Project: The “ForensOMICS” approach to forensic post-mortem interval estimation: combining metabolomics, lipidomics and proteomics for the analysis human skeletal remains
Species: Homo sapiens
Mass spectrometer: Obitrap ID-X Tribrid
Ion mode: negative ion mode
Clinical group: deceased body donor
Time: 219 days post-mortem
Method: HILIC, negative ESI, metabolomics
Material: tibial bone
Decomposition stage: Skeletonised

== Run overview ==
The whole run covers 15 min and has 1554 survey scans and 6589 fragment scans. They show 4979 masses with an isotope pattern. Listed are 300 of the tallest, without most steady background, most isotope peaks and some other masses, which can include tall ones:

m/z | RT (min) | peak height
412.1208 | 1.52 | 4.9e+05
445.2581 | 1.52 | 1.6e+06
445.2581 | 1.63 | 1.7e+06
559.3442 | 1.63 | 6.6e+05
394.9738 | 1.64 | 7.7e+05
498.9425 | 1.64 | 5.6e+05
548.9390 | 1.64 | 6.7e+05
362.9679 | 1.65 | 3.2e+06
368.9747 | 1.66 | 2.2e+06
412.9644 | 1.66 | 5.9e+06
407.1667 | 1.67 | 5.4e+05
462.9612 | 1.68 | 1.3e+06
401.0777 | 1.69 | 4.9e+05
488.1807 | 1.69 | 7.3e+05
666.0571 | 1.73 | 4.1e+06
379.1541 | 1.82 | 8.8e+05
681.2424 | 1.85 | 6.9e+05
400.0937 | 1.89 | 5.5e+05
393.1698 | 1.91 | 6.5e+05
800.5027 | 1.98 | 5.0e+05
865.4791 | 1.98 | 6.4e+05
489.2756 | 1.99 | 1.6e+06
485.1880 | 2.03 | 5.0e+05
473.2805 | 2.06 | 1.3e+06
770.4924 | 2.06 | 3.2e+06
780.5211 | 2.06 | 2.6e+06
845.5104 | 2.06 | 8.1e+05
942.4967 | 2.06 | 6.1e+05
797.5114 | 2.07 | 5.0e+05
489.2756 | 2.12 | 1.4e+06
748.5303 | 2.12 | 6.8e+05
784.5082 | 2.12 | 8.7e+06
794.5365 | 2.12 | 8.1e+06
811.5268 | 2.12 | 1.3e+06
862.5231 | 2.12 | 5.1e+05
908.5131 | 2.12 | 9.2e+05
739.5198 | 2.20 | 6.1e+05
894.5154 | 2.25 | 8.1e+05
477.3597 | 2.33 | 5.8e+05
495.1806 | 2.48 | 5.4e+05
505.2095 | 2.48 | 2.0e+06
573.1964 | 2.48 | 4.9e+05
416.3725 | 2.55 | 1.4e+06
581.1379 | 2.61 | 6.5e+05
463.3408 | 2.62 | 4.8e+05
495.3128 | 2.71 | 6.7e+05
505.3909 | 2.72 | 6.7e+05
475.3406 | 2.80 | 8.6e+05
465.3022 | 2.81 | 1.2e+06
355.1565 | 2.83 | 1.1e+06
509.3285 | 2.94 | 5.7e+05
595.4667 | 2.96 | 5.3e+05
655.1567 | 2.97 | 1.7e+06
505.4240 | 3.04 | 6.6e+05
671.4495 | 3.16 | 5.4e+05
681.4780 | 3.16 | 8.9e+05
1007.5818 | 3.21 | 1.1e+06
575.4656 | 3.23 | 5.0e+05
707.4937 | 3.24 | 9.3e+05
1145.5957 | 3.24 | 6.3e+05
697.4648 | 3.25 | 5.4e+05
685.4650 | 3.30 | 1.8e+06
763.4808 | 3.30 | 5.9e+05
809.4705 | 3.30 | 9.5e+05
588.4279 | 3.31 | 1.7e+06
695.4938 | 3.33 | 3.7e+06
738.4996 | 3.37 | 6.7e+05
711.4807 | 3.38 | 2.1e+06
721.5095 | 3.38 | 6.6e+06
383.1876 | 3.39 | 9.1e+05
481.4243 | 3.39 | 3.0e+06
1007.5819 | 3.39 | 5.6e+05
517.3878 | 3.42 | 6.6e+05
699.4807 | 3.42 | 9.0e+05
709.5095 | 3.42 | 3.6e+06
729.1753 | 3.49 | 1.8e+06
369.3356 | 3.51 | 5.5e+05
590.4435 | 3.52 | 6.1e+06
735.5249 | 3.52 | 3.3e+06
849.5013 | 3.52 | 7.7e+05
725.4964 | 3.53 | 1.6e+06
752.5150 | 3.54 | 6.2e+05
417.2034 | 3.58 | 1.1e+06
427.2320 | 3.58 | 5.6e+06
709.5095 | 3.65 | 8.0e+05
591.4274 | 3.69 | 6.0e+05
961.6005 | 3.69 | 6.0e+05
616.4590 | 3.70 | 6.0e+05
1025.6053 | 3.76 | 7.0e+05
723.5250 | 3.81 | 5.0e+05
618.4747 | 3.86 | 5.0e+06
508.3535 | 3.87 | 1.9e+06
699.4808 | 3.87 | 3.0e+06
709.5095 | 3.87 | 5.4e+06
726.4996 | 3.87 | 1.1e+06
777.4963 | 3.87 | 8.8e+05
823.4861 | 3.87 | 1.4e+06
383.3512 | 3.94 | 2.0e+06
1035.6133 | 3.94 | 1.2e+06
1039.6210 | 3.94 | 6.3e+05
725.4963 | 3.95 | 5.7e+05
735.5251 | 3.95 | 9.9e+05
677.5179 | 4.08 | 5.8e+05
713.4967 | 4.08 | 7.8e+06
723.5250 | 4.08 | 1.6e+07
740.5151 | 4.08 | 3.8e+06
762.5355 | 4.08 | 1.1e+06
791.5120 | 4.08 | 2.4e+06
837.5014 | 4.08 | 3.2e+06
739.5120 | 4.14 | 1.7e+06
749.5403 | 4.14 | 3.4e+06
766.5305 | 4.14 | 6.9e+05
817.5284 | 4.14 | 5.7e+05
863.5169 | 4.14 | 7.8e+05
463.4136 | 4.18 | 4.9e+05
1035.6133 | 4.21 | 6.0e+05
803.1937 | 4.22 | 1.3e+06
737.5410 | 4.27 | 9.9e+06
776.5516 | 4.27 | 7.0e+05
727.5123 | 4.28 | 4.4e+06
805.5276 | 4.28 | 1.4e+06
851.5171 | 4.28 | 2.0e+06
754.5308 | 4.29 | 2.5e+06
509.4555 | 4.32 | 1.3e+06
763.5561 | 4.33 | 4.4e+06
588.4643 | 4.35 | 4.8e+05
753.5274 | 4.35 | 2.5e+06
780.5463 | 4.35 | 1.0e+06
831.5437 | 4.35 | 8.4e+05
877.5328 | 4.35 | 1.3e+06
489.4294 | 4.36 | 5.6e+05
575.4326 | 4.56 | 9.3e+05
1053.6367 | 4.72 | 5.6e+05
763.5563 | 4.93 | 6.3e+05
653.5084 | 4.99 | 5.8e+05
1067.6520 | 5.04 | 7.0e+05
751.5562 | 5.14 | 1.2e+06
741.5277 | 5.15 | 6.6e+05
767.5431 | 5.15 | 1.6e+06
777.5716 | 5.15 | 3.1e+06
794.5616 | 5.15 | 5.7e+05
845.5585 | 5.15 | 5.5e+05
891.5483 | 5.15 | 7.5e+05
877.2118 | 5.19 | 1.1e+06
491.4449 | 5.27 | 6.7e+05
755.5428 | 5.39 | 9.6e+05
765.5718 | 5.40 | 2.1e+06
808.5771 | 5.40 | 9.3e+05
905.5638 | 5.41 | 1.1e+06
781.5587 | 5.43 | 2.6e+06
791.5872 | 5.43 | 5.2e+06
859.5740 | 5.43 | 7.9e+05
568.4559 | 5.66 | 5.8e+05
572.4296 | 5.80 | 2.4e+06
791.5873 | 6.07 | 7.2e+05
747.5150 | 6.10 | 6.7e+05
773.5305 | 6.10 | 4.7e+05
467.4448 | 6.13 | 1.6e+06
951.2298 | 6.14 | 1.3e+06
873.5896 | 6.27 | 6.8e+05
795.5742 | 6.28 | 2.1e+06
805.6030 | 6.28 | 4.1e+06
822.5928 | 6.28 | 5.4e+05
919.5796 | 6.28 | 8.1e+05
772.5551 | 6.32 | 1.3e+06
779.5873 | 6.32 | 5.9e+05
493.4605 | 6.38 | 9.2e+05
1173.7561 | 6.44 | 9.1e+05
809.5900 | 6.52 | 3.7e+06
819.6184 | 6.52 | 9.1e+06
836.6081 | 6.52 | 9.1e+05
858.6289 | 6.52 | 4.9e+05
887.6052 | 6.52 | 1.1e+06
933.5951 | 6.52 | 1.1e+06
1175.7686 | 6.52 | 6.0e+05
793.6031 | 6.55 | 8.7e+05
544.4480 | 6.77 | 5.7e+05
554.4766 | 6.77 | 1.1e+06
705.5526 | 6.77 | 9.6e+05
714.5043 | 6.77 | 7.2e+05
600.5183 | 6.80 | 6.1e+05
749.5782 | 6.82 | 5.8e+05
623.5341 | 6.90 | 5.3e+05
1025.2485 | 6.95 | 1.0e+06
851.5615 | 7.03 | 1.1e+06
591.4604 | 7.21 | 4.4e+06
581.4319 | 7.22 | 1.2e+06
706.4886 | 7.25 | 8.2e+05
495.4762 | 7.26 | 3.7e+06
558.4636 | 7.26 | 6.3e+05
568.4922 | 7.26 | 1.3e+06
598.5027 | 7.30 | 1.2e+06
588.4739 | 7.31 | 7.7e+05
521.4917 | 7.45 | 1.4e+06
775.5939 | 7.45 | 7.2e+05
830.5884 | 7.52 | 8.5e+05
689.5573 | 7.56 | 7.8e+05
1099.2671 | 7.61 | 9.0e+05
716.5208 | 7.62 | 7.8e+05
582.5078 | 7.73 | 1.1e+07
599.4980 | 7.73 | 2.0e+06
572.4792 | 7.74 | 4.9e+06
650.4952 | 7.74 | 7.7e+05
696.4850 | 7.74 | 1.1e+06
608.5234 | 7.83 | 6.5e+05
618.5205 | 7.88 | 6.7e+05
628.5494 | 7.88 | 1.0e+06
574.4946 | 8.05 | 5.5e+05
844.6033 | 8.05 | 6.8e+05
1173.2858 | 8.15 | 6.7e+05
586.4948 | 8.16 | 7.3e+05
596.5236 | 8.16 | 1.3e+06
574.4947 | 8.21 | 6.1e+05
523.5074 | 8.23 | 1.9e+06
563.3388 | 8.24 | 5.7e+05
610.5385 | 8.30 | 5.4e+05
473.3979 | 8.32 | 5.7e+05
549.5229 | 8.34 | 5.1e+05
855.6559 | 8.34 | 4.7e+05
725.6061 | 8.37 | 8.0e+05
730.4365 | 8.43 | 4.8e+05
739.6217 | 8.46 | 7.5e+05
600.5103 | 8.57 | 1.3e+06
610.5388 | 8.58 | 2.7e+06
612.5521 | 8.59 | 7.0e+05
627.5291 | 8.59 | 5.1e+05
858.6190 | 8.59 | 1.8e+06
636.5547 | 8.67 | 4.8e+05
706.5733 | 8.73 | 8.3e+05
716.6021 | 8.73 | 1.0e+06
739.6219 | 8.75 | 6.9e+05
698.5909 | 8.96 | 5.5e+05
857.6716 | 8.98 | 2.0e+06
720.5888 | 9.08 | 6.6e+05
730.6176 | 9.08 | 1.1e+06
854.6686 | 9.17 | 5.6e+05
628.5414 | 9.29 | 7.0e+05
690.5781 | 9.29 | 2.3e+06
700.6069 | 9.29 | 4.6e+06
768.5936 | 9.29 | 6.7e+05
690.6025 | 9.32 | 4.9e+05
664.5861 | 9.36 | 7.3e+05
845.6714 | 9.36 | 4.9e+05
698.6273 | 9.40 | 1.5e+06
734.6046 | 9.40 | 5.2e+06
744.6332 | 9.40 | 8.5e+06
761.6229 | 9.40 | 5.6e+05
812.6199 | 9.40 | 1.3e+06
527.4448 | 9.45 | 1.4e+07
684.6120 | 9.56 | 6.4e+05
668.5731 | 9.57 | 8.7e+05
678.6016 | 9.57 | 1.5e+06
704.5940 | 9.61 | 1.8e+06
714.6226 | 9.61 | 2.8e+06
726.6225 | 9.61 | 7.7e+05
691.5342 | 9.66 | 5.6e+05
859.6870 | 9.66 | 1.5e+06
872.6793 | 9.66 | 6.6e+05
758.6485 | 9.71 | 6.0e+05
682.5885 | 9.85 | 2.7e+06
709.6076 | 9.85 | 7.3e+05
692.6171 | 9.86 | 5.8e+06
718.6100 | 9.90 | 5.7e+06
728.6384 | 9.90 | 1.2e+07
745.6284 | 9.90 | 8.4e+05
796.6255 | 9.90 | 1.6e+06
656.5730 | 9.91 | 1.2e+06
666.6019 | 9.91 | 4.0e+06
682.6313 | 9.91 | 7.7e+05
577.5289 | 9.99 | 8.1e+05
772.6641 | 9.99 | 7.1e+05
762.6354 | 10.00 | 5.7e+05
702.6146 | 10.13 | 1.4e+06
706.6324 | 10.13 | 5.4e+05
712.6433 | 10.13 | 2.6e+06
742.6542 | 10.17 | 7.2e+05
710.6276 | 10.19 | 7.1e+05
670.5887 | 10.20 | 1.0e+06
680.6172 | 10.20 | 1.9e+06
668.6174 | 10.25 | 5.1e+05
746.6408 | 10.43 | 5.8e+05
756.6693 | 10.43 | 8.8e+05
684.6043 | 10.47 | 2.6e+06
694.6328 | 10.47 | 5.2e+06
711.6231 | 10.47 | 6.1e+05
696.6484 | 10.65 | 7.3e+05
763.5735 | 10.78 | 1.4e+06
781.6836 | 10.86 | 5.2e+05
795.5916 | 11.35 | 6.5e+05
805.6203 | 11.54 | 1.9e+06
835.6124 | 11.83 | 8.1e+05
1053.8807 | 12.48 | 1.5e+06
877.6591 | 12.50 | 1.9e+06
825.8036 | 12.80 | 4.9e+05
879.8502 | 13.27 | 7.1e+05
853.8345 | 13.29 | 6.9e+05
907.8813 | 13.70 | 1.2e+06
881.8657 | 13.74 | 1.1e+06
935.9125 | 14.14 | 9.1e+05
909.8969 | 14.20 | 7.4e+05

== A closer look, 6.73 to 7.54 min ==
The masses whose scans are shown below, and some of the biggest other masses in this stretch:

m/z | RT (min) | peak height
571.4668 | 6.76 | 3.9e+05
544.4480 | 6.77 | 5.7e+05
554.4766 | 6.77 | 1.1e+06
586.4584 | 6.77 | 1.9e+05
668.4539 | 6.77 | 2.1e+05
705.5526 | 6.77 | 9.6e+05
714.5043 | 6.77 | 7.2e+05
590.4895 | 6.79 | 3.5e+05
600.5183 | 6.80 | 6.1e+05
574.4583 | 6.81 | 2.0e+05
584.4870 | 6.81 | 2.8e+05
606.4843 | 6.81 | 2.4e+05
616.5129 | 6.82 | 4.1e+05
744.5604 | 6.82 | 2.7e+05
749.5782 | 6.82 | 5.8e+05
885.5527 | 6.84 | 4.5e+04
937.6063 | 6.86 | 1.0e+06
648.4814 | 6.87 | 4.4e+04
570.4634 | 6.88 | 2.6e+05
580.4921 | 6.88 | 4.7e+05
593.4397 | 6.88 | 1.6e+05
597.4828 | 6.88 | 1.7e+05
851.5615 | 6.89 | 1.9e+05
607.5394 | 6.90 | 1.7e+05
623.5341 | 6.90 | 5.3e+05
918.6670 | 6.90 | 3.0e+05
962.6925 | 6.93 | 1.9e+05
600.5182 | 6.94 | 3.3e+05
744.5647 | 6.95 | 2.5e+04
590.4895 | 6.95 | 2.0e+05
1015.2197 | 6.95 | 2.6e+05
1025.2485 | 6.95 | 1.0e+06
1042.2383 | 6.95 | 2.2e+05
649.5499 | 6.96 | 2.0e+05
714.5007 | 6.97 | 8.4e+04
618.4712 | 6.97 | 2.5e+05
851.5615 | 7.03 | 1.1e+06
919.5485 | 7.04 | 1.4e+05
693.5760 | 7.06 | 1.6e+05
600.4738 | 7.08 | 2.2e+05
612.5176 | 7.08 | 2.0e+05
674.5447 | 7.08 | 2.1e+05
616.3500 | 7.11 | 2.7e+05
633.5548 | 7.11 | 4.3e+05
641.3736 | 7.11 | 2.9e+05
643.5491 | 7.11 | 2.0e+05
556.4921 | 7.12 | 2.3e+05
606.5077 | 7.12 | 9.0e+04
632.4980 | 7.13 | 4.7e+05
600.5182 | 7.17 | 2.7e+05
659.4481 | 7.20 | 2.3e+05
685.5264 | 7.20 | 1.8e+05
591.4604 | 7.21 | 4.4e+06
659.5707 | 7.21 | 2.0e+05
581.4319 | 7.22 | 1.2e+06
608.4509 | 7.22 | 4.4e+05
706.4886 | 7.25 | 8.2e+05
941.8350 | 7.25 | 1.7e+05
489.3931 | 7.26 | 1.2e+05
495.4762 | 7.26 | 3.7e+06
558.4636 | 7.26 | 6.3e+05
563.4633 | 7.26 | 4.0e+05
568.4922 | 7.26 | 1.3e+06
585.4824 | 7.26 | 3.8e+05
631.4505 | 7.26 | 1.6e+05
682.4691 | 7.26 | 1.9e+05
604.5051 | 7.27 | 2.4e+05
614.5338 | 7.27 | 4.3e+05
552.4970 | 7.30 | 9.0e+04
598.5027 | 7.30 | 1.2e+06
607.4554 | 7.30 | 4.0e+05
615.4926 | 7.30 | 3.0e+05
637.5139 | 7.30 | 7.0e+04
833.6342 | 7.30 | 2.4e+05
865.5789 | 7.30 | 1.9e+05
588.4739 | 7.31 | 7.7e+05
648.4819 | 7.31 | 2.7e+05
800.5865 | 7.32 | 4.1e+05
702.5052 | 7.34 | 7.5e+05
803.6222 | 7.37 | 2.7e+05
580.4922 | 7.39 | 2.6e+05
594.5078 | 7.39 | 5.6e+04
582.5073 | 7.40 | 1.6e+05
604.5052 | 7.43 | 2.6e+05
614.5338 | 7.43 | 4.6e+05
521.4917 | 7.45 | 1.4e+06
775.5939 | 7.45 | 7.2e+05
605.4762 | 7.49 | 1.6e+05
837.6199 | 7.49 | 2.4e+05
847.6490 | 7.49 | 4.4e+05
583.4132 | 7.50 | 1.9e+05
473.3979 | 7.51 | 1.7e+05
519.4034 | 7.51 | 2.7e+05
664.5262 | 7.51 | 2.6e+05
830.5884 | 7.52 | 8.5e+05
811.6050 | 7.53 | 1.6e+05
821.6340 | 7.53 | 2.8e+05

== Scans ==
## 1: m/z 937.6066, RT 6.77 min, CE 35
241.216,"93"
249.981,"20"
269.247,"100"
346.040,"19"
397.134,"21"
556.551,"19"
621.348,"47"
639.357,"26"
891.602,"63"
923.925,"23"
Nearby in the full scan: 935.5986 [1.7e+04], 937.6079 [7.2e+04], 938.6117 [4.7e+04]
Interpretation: Best ion formula, uncertain: C48H89O17-. Confidence 0.74.
Fragment ions: 241.216 C15H29O2-; 269.247 C17H33O2-; 397.134 C15H25O12-; 621.348 C30H53O13-; 639.357 C30H55O14-; 891.602 C47H87O15-

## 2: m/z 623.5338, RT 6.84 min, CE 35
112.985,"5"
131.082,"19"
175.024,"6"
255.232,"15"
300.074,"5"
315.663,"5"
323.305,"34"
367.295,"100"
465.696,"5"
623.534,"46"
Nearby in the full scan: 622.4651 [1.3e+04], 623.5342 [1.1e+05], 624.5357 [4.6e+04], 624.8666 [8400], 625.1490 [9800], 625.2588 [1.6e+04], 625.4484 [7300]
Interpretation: C37H71N2O5-; most likely C37H72N2O5 as [M-H]-. No structure assigned. Confidence 0.98. Likely class: Carboxylic acids and derivatives.
Candidates for C37H72N2O5 [M-H]-, with the chance of each: 29% CCCCCCCCCCCCCCCC(=O)OC(CCCCCCCC)CCCCCCC(=O)NC(CCCN)C(=O)O; 22% CCCCCCCCCCCCCCCC(=O)OC(CCCCCCCCCCCCC)CC(=O)NC(CCCN)C(=O)O; 49% something else
Fragment ions: 131.082 C5H11N2O2-; 255.232 C16H31O2-; 323.305 C20H39N2O-; 367.295 C21H39N2O3-; 623.534 precursor

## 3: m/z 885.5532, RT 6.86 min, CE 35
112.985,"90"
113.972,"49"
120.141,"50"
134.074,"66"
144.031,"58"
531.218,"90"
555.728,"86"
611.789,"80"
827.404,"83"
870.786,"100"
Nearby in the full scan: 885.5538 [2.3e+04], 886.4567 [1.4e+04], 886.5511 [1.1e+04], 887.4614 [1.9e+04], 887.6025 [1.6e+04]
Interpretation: Best ion formula, uncertain: C47H82O13P-. A better scan would help confirm this. Some main peaks are unassigned, so the spectrum may be mixed.

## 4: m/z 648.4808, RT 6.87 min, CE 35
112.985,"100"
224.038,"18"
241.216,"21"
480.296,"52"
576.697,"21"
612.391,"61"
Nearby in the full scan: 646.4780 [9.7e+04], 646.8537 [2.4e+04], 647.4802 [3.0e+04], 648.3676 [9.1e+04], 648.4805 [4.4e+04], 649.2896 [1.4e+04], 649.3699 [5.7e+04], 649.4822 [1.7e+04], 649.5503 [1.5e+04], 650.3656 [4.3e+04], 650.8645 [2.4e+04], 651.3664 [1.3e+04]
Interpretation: Best ion formula, uncertain: C36H67NNaO7-. This ion alone may not settle the call. Confidence 0.81. The spectrum may be mixed.
Fragment ions: 112.985 C2H2NaO4-; 241.216 C15H29O2-; 480.296 C24H43NNaO7-

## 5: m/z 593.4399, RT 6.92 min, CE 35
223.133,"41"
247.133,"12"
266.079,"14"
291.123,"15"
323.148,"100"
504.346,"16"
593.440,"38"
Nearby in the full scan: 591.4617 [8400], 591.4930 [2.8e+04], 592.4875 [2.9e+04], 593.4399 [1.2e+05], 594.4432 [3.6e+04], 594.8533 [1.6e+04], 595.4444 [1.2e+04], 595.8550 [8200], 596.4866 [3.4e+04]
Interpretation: C35H61O7-; most likely C35H62O7 as [M-H]-. No structure assigned. Confidence 0.74.
Fragment ions: 223.133 C13H19O3-; 247.133 C15H19O3-; 291.123 C16H19O5-; 323.148 C17H23O6-; 593.440 precursor

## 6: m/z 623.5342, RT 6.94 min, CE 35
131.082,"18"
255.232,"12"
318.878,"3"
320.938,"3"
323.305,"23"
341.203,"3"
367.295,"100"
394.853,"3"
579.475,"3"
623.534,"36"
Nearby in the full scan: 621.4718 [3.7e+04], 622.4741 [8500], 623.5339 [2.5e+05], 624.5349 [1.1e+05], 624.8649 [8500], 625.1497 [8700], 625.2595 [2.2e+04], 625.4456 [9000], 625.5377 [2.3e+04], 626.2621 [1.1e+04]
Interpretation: C37H71N2O5-; most likely C37H72N2O5 as [M-H]-. No structure assigned. Confidence 0.98. Likely class: Carboxylic acids and derivatives.
Candidates for C37H72N2O5 [M-H]-, with the chance of each: 29% CCCCCCCCCCCCCCCC(=O)OC(CCCCCCCC)CCCCCCC(=O)NC(CCCN)C(=O)O; 22% CCCCCCCCCCCCCCCC(=O)OC(CCCCCCCCCCCCC)CC(=O)NC(CCCN)C(=O)O; 49% something else
Fragment ions: 131.082 C5H11N2O2-; 255.232 C16H31O2-; 323.305 C20H39N2O-; 367.295 C21H39N2O3-; 623.534 precursor

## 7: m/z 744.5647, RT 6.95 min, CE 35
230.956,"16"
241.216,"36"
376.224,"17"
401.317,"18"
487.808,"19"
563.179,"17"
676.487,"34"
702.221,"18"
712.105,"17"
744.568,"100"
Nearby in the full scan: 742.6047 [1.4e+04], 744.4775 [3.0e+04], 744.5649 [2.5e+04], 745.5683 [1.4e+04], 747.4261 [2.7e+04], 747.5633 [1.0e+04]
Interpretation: The ion is C41H78NO10-. A better scan would help confirm this. The spectrum may be mixed.

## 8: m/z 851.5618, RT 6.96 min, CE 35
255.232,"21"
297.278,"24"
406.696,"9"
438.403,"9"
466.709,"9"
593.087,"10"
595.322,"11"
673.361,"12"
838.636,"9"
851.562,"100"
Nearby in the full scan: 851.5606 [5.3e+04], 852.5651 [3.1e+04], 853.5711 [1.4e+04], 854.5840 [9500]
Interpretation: Best ion formula, uncertain: C44H84O13P-. A better scan would help confirm this.

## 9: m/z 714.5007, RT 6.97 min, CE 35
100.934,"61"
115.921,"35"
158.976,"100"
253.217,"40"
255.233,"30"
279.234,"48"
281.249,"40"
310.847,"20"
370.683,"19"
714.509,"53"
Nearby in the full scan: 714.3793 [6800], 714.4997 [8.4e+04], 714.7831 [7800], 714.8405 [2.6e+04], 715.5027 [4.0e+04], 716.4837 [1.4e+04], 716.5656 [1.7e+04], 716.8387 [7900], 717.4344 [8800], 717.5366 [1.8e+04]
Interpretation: The ion is C39H73NO8P-. A better scan would help confirm this. Some main peaks are unassigned, so the spectrum may be mixed.

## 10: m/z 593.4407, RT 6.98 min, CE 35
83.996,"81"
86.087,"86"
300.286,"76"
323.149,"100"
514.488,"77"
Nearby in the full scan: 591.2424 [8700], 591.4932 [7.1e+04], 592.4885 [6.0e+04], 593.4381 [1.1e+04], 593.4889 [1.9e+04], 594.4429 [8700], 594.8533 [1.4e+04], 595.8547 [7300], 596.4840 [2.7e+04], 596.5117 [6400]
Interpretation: Best ion formula, uncertain: C35H61O7-. A better scan would help confirm this. Some main peaks are unassigned, so the spectrum may be mixed. The spectrum may be mixed.

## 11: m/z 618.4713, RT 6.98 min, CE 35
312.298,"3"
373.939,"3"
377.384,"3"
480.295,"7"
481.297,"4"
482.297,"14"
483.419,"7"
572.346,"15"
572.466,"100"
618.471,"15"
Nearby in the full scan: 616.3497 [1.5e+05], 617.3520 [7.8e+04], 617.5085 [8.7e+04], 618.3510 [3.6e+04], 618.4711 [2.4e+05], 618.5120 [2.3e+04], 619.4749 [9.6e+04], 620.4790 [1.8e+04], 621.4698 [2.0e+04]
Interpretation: The ion is C37H64NO6-. Confidence 0.96. Likely class: Prenol lipids.
Fragment ions: 483.419 C33H55O2-; 572.466 C36H62NO4-; 618.471 precursor

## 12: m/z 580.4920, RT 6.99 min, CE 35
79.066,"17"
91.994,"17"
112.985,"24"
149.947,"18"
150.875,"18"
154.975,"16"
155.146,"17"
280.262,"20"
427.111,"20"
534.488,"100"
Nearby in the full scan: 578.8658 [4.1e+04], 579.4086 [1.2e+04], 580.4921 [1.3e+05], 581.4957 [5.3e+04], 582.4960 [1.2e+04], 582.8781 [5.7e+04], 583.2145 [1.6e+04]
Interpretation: Best ion formula, uncertain: C35H66NO5-.

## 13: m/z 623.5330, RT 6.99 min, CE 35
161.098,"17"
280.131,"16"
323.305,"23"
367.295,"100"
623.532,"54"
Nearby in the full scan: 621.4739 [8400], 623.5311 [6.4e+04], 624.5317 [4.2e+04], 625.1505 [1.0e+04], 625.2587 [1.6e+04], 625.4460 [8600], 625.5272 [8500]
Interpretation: C37H71N2O5-; most likely C37H72N2O5 as [M-H]-. No structure assigned. Confidence 0.72.
Candidates for C37H72N2O5 [M-H]-, with the chance of each: 34% CCCCCCCCCCCCCCCC(=O)OC(CCCCCCCCCCCCC)CC(=O)NC(CCCN)C(=O)O; 19% CCCCCCCCCCCCCCCC(=O)OC(CCCCCCCC)CCCCCCC(=O)NC(CCCN)C(=O)O; 3% CCCCCCCCCCCCCCCC(=O)OC(CCCCCCCCCCCCC)CC(=O)NCCCC(N)C(=O)O; 44% something else
Fragment ions: 161.098 C11H13O-; 323.305 C20H39N2O-; 367.295 C21H39N2O3-; 623.532 precursor

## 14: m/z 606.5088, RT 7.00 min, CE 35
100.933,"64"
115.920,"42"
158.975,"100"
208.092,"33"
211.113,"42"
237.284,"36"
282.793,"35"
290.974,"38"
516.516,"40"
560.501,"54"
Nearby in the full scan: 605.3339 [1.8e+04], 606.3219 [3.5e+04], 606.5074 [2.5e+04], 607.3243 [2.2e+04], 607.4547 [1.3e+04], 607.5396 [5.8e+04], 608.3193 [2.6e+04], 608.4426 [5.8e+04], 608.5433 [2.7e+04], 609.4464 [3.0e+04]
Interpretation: Best ion formula, uncertain: C37H68NO5-. Some main peaks are unassigned, so the spectrum may be mixed. The spectrum may be mixed.

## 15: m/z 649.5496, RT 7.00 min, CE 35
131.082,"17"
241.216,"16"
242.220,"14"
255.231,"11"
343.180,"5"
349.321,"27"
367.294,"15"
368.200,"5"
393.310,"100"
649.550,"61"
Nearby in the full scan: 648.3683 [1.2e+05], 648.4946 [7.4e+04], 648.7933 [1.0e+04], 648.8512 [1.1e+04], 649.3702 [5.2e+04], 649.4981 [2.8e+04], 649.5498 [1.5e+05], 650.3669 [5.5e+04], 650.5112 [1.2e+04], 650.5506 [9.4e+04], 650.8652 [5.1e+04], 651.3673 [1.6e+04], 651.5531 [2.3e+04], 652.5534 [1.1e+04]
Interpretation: [M-H]- of C39H74N2O5; a weak lead is CCCCCCCCC=CC(CCCCCCC(=O)NC(CCCN)C(=O)O)OC(=O)CCCCCCCCCCCCCCC or something close to it. Confidence 0.62. Likely class: Carboxylic acids and derivatives.
Fragment ions: 131.082 C5H11N2O2-; 241.216 C15H29O2-; 255.231 C16H31O2-; 349.321 C22H41N2O-; 367.294 C21H39N2O3-; 393.310 C23H41N2O3-; 649.550 precursor

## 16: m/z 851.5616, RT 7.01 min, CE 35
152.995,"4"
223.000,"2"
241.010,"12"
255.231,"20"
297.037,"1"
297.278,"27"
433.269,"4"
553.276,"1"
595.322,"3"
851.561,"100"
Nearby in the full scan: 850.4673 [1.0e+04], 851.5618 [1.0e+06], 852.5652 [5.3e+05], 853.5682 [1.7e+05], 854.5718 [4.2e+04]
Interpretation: The fragments point to phosphatidylinositol: PI 16:0_19:0, C44H85O13P, [M-H]-.
Fragment ions: 152.995 C3H6O5P-; 223.000 C6H8O7P-; 241.010 C6H10O8P-; 255.231 C16H31O2-; 297.278 C19H37O2-; 595.322 C28H52O11P-; 851.561 precursor

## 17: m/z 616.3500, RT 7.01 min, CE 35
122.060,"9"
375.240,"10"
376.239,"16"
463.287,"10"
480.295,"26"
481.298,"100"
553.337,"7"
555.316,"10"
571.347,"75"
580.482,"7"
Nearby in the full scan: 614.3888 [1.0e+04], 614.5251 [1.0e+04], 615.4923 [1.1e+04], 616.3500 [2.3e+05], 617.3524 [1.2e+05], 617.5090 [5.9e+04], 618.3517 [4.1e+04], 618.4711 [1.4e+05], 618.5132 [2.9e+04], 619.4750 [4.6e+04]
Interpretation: Formula candidates: C34H50NO9-, score 0.13.

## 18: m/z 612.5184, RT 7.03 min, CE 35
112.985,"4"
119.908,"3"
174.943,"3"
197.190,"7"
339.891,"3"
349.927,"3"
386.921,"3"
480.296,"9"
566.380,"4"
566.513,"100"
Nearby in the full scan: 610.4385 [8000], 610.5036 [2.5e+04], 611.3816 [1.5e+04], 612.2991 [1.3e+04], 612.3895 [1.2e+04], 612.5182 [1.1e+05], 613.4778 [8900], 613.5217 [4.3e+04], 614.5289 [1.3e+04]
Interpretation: The ion is C36H70NO6-. A better scan would help confirm this. Confidence 0.97.
Fragment ions: 197.190 C13H25O-; 566.513 C35H68NO4-

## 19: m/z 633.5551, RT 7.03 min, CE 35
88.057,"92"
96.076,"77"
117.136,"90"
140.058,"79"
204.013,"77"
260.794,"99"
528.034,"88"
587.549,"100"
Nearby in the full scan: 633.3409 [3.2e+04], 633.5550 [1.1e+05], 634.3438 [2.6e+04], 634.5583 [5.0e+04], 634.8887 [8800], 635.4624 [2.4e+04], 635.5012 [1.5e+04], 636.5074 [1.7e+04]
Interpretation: Best ion formula, uncertain: C39H73N2O4-. Some main peaks are unassigned, so the spectrum may be mixed.

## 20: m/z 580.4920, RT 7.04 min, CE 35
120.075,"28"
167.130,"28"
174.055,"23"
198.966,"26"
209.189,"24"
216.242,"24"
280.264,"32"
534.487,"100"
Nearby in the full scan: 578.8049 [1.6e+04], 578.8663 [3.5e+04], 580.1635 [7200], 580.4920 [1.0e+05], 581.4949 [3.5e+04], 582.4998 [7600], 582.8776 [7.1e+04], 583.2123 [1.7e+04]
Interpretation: Best ion formula, uncertain: C35H66NO5-. Confidence 0.75.
Fragment ions: 174.055 C10H8NO2-; 209.189 C14H25O-; 280.264 C18H34NO-; 534.487 C34H64NO3-

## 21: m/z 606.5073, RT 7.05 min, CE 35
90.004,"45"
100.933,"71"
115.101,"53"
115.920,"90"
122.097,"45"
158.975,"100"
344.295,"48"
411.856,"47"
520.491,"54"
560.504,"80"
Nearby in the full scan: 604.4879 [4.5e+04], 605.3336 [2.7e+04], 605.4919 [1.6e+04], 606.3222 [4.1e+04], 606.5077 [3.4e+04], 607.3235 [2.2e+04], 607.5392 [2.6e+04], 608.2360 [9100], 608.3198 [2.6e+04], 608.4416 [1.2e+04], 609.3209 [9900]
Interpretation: Best ion formula, uncertain: C37H68NO5-. Some main peaks are unassigned, so the spectrum may be mixed. The spectrum may be mixed.

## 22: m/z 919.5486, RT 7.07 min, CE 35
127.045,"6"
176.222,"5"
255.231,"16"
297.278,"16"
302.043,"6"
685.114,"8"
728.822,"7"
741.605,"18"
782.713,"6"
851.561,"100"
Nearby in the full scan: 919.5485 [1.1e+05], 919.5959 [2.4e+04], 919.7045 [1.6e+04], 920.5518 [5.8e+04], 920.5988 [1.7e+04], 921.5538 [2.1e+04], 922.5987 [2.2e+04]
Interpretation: Appears at about the same time as scan 16, and the two masses fit one molecule, C44H85O13P, as [M-H]- there and [M-H+HCOONa]- here. A weak lead: PI 35:0, C44H85O13P, [M-H+HCOONa]-. This ion alone may not settle the call. Confidence 0.56.
Fragment ions: 255.231 C16H31O2-; 297.278 C19H37O2-

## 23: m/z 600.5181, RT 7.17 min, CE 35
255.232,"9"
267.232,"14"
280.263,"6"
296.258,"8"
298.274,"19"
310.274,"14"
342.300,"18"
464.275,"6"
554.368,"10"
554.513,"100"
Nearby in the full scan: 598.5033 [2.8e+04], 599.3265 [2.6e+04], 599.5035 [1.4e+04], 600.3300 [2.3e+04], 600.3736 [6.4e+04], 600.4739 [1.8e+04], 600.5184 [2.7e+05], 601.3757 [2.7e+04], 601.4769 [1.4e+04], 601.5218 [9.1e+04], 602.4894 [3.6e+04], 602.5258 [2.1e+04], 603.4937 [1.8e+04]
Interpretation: The ion is C35H70NO6-. Confidence 1.00. Likely class: Sphingolipids.
Fragment ions: 255.232 C16H31O2-; 267.232 C17H31O2-; 280.263 C18H34NO-; 296.258 C18H34NO2-; 298.274 C18H36NO2-; 310.274 C19H36NO2-; 342.300 C20H40NO3-; 554.513 C34H68NO4-

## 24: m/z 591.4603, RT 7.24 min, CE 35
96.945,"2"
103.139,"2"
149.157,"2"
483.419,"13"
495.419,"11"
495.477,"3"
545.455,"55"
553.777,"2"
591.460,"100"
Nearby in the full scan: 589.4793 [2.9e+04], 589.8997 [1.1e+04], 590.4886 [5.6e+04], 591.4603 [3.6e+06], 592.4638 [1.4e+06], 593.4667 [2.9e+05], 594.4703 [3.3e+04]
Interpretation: The ion is C36H63O6-. Confidence 1.00. Likely class: Prenol lipids.
Fragment ions: 483.419 C33H55O2-; 495.419 C34H55O2-; 545.455 C35H61O4-; 591.460 precursor

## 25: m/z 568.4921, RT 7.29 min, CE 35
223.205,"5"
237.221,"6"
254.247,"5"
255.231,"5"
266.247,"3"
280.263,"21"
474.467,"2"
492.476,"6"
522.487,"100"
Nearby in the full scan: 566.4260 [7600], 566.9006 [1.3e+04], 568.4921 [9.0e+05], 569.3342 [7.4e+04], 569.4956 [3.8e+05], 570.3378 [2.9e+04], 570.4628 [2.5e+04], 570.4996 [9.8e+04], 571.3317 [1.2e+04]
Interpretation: The ion is C34H66NO5-. Confidence 1.00. Likely class: Sphingolipids.
Fragment ions: 223.205 C15H27O-; 237.221 C16H29O-; 254.247 C16H32NO-; 255.231 C16H31O2-; 280.263 C18H34NO-; 492.476 C32H62NO2-; 522.487 C33H64NO3-

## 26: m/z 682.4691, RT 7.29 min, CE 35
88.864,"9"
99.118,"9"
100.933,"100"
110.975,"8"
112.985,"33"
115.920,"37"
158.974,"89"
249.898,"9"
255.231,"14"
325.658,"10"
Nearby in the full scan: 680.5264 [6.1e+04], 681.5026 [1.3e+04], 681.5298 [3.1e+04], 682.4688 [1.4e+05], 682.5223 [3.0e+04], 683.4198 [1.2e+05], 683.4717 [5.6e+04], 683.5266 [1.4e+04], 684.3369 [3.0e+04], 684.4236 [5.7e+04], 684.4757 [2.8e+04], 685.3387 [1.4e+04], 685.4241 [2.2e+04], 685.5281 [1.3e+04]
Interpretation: No confident match or formula.

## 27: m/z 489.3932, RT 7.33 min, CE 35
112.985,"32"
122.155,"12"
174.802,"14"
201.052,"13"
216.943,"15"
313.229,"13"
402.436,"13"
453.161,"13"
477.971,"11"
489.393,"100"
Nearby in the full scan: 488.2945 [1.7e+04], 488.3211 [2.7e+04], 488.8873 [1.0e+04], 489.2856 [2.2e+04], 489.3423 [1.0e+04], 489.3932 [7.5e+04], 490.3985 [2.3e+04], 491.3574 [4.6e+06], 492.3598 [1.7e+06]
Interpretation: Best ion formula, uncertain: C31H53O4-. A better scan would help confirm this. Some main peaks are unassigned, so the spectrum may be mixed.

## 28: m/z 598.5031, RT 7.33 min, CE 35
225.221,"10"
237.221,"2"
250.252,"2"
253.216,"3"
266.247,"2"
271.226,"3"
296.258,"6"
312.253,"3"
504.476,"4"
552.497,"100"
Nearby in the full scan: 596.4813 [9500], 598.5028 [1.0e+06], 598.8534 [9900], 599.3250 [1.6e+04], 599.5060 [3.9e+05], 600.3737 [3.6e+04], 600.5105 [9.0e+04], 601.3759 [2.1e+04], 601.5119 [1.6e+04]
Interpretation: The ion is C35H68NO6-. Confidence 1.00. Likely class: Sphingolipids.
Fragment ions: 225.221 C15H29O-; 296.258 C18H34NO2-; 504.476 C33H62NO2-; 552.497 C34H66NO4-

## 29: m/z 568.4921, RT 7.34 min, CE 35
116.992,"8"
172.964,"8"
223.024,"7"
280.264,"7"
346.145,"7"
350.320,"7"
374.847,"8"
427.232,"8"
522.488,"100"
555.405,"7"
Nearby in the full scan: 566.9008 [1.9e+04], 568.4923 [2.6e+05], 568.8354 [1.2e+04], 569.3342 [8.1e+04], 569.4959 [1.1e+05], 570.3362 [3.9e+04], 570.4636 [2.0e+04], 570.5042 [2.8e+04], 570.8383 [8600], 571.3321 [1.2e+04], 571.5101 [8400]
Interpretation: Best ion formula, uncertain: C34H66NO5-. Confidence 0.70.
Fragment ions: 280.264 C18H34NO-; 522.488 C33H64NO3-

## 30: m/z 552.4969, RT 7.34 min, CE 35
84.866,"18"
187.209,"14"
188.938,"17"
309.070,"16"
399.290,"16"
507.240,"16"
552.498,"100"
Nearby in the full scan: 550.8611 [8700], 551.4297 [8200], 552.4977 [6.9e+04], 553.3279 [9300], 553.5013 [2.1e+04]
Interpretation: Elutes with scan 28, and the two masses fit one molecule, C34H67NO4, as [M+HCOO]- there and [M-H]- here. That would make the ion C34H66NO4-.

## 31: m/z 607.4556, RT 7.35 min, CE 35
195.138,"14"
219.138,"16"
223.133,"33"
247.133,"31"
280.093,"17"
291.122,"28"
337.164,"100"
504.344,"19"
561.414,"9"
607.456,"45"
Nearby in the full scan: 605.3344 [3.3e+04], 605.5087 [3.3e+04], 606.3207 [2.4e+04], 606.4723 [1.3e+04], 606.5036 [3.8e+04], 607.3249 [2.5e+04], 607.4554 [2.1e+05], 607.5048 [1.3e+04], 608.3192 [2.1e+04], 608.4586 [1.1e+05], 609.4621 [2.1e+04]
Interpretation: C36H63O7-; most likely C36H64O7 as [M-H]-. No structure assigned. Confidence 0.87.
Fragment ions: 195.138 C12H19O2-; 219.138 C14H19O2-; 223.133 C13H19O3-; 247.133 C15H19O3-; 291.122 C16H19O5-; 337.164 C18H25O6-; 561.414 C34H57O6-; 607.456 precursor

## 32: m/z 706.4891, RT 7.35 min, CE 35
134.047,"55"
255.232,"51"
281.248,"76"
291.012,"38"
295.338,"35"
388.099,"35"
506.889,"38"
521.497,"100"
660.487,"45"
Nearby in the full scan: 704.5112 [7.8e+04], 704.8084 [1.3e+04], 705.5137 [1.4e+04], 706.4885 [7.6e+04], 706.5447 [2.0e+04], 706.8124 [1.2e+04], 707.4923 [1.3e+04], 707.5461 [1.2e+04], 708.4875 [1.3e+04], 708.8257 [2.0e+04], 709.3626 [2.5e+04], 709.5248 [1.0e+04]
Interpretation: Best ion formula, uncertain: C41H64N5O5-. A better scan would help confirm this. Confidence 0.71.
Fragment ions: 134.047 C5H4N5-; 255.232 C16H31O2-; 281.248 C18H33O2-; 295.338 C21H43-; 660.487 C40H62N5O3-

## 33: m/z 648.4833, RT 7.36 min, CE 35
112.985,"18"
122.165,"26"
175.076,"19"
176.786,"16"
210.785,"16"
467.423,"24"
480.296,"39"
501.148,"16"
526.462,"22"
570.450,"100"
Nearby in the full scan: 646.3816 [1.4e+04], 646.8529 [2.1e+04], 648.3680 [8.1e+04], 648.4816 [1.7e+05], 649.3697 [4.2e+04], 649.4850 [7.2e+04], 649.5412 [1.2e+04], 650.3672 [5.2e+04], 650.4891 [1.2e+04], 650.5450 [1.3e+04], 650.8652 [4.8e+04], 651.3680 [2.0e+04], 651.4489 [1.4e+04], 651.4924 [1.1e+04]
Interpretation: Best ion formula, uncertain: C36H67NNaO7-. This ion alone may not settle the call. Confidence 0.55.
Fragment ions: 112.985 C2H2NaO4-; 175.076 C11H11O2-; 480.296 C24H43NNaO7-

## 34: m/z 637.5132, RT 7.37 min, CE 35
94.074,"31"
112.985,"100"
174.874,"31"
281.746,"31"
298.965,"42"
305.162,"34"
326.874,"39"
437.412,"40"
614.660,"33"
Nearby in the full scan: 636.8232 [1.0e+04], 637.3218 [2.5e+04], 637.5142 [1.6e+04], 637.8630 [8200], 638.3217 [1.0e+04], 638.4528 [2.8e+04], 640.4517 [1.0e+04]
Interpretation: Reads as inorganic or metal-containing ion. Confidence 0.65. The spectrum may be mixed.

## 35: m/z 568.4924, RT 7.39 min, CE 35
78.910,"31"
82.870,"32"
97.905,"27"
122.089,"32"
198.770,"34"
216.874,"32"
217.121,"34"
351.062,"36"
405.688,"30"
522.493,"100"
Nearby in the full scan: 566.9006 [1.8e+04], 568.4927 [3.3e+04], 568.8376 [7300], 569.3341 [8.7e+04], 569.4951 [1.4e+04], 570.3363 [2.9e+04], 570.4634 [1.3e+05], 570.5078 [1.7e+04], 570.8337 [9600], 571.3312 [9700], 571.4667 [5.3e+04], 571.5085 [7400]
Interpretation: Best ion formula, uncertain: C34H66NO5-. A better scan would help confirm this. Some main peaks are unassigned, so the spectrum may be mixed.

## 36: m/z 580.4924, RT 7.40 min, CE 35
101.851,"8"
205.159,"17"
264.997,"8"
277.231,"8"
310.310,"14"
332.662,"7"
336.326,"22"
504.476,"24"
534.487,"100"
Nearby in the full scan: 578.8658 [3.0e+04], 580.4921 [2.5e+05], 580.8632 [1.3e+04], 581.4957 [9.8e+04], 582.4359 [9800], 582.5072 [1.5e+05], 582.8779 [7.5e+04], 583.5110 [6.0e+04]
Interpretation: The ion is C35H66NO5-. Confidence 1.00. Likely class: Fatty Acyls.
Fragment ions: 205.159 C14H21O-; 310.310 C20H40NO-; 336.326 C22H42NO-; 504.476 C33H62NO2-; 534.487 C34H64NO3-

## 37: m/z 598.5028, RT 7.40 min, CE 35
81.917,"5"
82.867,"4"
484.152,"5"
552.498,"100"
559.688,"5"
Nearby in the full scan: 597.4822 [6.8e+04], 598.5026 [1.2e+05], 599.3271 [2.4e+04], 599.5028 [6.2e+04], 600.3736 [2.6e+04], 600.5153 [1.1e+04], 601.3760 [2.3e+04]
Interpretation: Best ion formula, uncertain: C35H68NO6-. Confidence 0.85. Likely class: Sphingolipids.
Fragment ions: 552.498 C34H66NO4-

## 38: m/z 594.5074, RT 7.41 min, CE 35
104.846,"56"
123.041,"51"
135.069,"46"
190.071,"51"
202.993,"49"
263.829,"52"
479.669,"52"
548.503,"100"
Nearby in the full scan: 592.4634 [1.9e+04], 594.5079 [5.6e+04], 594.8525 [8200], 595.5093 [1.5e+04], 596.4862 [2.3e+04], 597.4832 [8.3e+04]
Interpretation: Best ion formula, uncertain: C36H68NO5-. Some main peaks are unassigned, so the spectrum may be mixed.

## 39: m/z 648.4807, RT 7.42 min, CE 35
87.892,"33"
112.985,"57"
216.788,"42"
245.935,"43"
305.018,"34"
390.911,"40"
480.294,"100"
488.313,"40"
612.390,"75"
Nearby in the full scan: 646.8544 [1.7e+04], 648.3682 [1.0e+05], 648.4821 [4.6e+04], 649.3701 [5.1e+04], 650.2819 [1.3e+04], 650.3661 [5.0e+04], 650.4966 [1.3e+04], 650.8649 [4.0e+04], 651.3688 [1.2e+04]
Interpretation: Best ion formula, uncertain: C36H67NNaO7-. This ion alone may not settle the call. Some main peaks are unassigned, so the spectrum may be mixed. The spectrum may be mixed.

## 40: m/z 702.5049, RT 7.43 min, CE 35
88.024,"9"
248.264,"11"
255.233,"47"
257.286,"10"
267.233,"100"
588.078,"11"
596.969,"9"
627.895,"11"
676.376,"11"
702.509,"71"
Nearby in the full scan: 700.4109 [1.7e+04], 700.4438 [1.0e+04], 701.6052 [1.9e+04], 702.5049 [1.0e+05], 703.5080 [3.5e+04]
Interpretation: Probably PE 33:1, C38H74NO8P, as [M-H]-. Confidence 0.75.
Fragment ions: 255.233 C16H31O2-; 257.286 C17H37O-; 267.233 C17H31O2-; 702.509 precursor

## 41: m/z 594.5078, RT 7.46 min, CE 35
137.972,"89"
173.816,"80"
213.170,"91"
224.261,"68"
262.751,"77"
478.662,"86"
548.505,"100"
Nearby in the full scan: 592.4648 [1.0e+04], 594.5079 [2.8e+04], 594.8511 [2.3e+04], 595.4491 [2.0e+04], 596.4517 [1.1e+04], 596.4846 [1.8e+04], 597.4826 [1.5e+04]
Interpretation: Best ion formula, uncertain: C36H68NO5-. Some main peaks are unassigned, so the spectrum may be mixed.

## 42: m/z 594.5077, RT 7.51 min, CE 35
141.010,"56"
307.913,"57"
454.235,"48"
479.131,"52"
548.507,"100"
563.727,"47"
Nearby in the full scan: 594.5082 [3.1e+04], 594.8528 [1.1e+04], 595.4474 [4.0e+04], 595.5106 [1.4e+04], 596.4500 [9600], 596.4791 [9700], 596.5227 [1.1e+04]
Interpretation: Best ion formula, uncertain: C36H68NO5-. Some main peaks are unassigned, so the spectrum may be mixed.

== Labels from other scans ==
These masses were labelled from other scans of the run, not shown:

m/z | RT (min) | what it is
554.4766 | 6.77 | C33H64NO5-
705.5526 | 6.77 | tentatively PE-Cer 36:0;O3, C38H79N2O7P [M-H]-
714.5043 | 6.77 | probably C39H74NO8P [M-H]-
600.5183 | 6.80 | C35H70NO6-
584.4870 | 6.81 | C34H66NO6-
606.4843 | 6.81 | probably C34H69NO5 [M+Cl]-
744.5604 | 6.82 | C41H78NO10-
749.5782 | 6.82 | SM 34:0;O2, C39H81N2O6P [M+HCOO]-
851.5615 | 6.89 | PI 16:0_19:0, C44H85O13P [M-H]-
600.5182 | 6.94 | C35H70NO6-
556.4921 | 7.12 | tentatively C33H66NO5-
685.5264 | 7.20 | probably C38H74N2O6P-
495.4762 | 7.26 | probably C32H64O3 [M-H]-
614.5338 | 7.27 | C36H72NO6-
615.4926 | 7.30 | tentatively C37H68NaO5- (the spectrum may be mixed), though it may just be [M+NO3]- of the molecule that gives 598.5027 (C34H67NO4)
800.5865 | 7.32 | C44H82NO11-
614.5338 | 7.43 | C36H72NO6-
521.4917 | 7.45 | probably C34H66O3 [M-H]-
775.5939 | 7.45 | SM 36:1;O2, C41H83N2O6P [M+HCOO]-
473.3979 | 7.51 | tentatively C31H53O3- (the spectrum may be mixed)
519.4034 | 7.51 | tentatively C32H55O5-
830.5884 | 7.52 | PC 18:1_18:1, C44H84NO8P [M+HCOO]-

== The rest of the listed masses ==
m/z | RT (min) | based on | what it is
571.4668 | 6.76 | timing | probably [M+NO3]- of the molecule that gives 554.4766 (C32H63NO3)
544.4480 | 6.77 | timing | probably [M+Cl]- of the molecule that gives 554.4766 (C32H63NO3)
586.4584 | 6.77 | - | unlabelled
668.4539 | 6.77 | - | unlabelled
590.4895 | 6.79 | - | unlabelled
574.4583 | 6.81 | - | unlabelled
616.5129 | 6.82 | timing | probably [M+HCOO]- of the molecule that gives 606.4843 (C34H69NO5)
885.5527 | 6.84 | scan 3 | tentatively C47H82O13P- (the spectrum may be mixed)
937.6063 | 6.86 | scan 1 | tentatively C48H89O17-
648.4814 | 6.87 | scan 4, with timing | probably [M+HCOO+HCOONa]- of the molecule that gives 580.4921 (tentatively C34H65NO3)
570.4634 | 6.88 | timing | probably [M+Cl]- of the molecule that gives 580.4921 (tentatively C34H65NO3)
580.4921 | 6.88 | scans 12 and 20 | tentatively C35H66NO5-, which with 570.4634, 597.4828 and 648.4814 fits [M+HCOO]- of C34H65NO3
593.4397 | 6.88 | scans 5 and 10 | probably C35H62O7 [M-H]-
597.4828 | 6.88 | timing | probably [M+NO3]- of the molecule that gives 580.4921 (tentatively C34H65NO3)
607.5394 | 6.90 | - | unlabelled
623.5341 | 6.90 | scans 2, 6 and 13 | probably C37H72N2O5 [M-H]-
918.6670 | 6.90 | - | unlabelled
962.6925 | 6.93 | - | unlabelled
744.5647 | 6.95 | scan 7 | probably C41H78NO10- (the spectrum may be mixed)
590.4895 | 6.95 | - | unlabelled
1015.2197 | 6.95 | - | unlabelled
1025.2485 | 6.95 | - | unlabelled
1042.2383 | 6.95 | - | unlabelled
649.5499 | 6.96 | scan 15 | tentatively CCCCCCCCC=CC(CCCCCCC(=O)NC(CCCN)C(=O)O)OC(=O)CCCCCCCCCCCCCCC or an isomer, C39H74N2O5 [M-H]-
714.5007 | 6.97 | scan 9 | probably C39H73NO8P- (the spectrum may be mixed)
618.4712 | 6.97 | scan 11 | C37H64NO6-
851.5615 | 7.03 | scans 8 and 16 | PI 16:0_19:0, C44H85O13P [M-H]-
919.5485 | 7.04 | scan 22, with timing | probably [M-H+HCOONa]- of the molecule that gives 851.5615 (PI 16:0_19:0)
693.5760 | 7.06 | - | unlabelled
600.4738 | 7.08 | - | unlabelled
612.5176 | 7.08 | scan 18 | probably C36H70NO6-
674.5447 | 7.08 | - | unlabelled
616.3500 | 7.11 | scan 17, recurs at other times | unlabelled (perhaps background, or a peak's tail)
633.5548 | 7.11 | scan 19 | tentatively C39H73N2O4- (the spectrum may be mixed)
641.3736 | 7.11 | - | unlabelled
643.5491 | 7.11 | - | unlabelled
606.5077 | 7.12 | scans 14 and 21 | tentatively C37H68NO5- (the spectrum may be mixed)
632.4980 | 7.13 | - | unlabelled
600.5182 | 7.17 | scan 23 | C35H70NO6-
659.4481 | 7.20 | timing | probably [M+HCOO+HCOONa]- of the molecule that gives 591.4604 (C35H62O4)
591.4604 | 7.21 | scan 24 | C36H63O6-, which with 581.4319, 608.4509 and 659.4481 fits [M+HCOO]- of C35H62O4
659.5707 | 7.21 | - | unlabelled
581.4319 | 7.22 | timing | probably [M+Cl]- of the molecule that gives 591.4604 (C35H62O4)
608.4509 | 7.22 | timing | probably [M+NO3]- of the molecule that gives 591.4604 (C35H62O4)
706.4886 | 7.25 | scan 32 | tentatively C41H64N5O5-
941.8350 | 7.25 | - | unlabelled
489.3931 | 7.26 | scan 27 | tentatively C31H53O4- (the spectrum may be mixed)
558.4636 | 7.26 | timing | probably [M+Cl]- of the molecule that gives 568.4922 (C33H65NO3)
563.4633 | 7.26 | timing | probably [M-H+HCOONa]- of the molecule that gives 495.4762 (C32H64O3)
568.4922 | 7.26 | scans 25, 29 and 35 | C34H66NO5-, which with 558.4636 and 585.4824 fits [M+HCOO]- of C33H65NO3
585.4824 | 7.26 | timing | probably [M+NO3]- of the molecule that gives 568.4922 (C33H65NO3)
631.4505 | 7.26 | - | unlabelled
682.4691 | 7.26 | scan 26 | unlabelled
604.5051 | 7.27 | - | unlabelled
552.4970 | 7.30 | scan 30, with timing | probably [M-H]- of the molecule that gives 598.5027 (C34H67NO4)
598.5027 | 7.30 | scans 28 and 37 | C35H68NO6-, which with 552.4970 and 588.4739 fits [M+HCOO]- of C34H67NO4
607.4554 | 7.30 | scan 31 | probably C36H64O7 [M-H]-
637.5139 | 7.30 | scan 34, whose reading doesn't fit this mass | unlabelled
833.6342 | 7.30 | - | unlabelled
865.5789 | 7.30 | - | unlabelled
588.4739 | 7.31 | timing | probably [M+Cl]- of the molecule that gives 598.5027 (C34H67NO4)
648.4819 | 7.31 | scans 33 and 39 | tentatively C36H67NNaO7-
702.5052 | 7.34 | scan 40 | likely PE 33:1, C38H74NO8P [M-H]-
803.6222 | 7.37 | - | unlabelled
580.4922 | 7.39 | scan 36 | C35H66NO5-
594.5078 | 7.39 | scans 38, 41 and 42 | tentatively C36H68NO5- (the spectrum may be mixed)
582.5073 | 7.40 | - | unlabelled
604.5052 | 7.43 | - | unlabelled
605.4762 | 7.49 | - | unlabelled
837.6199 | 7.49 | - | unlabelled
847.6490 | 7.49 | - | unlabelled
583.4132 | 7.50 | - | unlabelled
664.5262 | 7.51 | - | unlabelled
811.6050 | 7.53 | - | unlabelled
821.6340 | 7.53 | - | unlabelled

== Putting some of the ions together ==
- At 6.77 min, 3 masses probably come from one molecule, C32H63NO3: 554.4766 [M+HCOO]-, 544.4480 [M+Cl]- and 571.4668 [M+NO3]-.
- At 6.81 min, 2 masses probably come from one molecule, C34H69NO5: 606.4843 [M+Cl]- and 616.5129 [M+HCOO]-.
- At 6.88 min, 4 masses probably come from one molecule, C34H65NO3: 580.4921 [M+HCOO]-, 570.4634 [M+Cl]-, 597.4828 [M+NO3]- and 648.4814 [M+HCOO+HCOONa]-.
- At 7.03 min, 2 masses probably come from one molecule, PI 16:0_19:0 (C44H85O13P): 851.5615 [M-H]- and 919.5485 [M-H+HCOONa]-.
- At 7.21 min, 4 masses probably come from one molecule, C35H62O4: 591.4604 [M+HCOO]-, 581.4319 [M+Cl]-, 608.4509 [M+NO3]- and 659.4481 [M+HCOO+HCOONa]-.
- At 7.26 min, 2 masses probably come from one molecule, C32H64O3: 495.4762 [M-H]- and 563.4633 [M-H+HCOONa]-.
- At 7.26 min, 3 masses probably come from one molecule, C33H65NO3: 568.4922 [M+HCOO]-, 558.4636 [M+Cl]- and 585.4824 [M+NO3]-.
- At 7.30 min, 3 masses probably come from one molecule, C34H67NO4: 598.5027 [M+HCOO]-, 552.4970 [M-H]- and 588.4739 [M+Cl]-.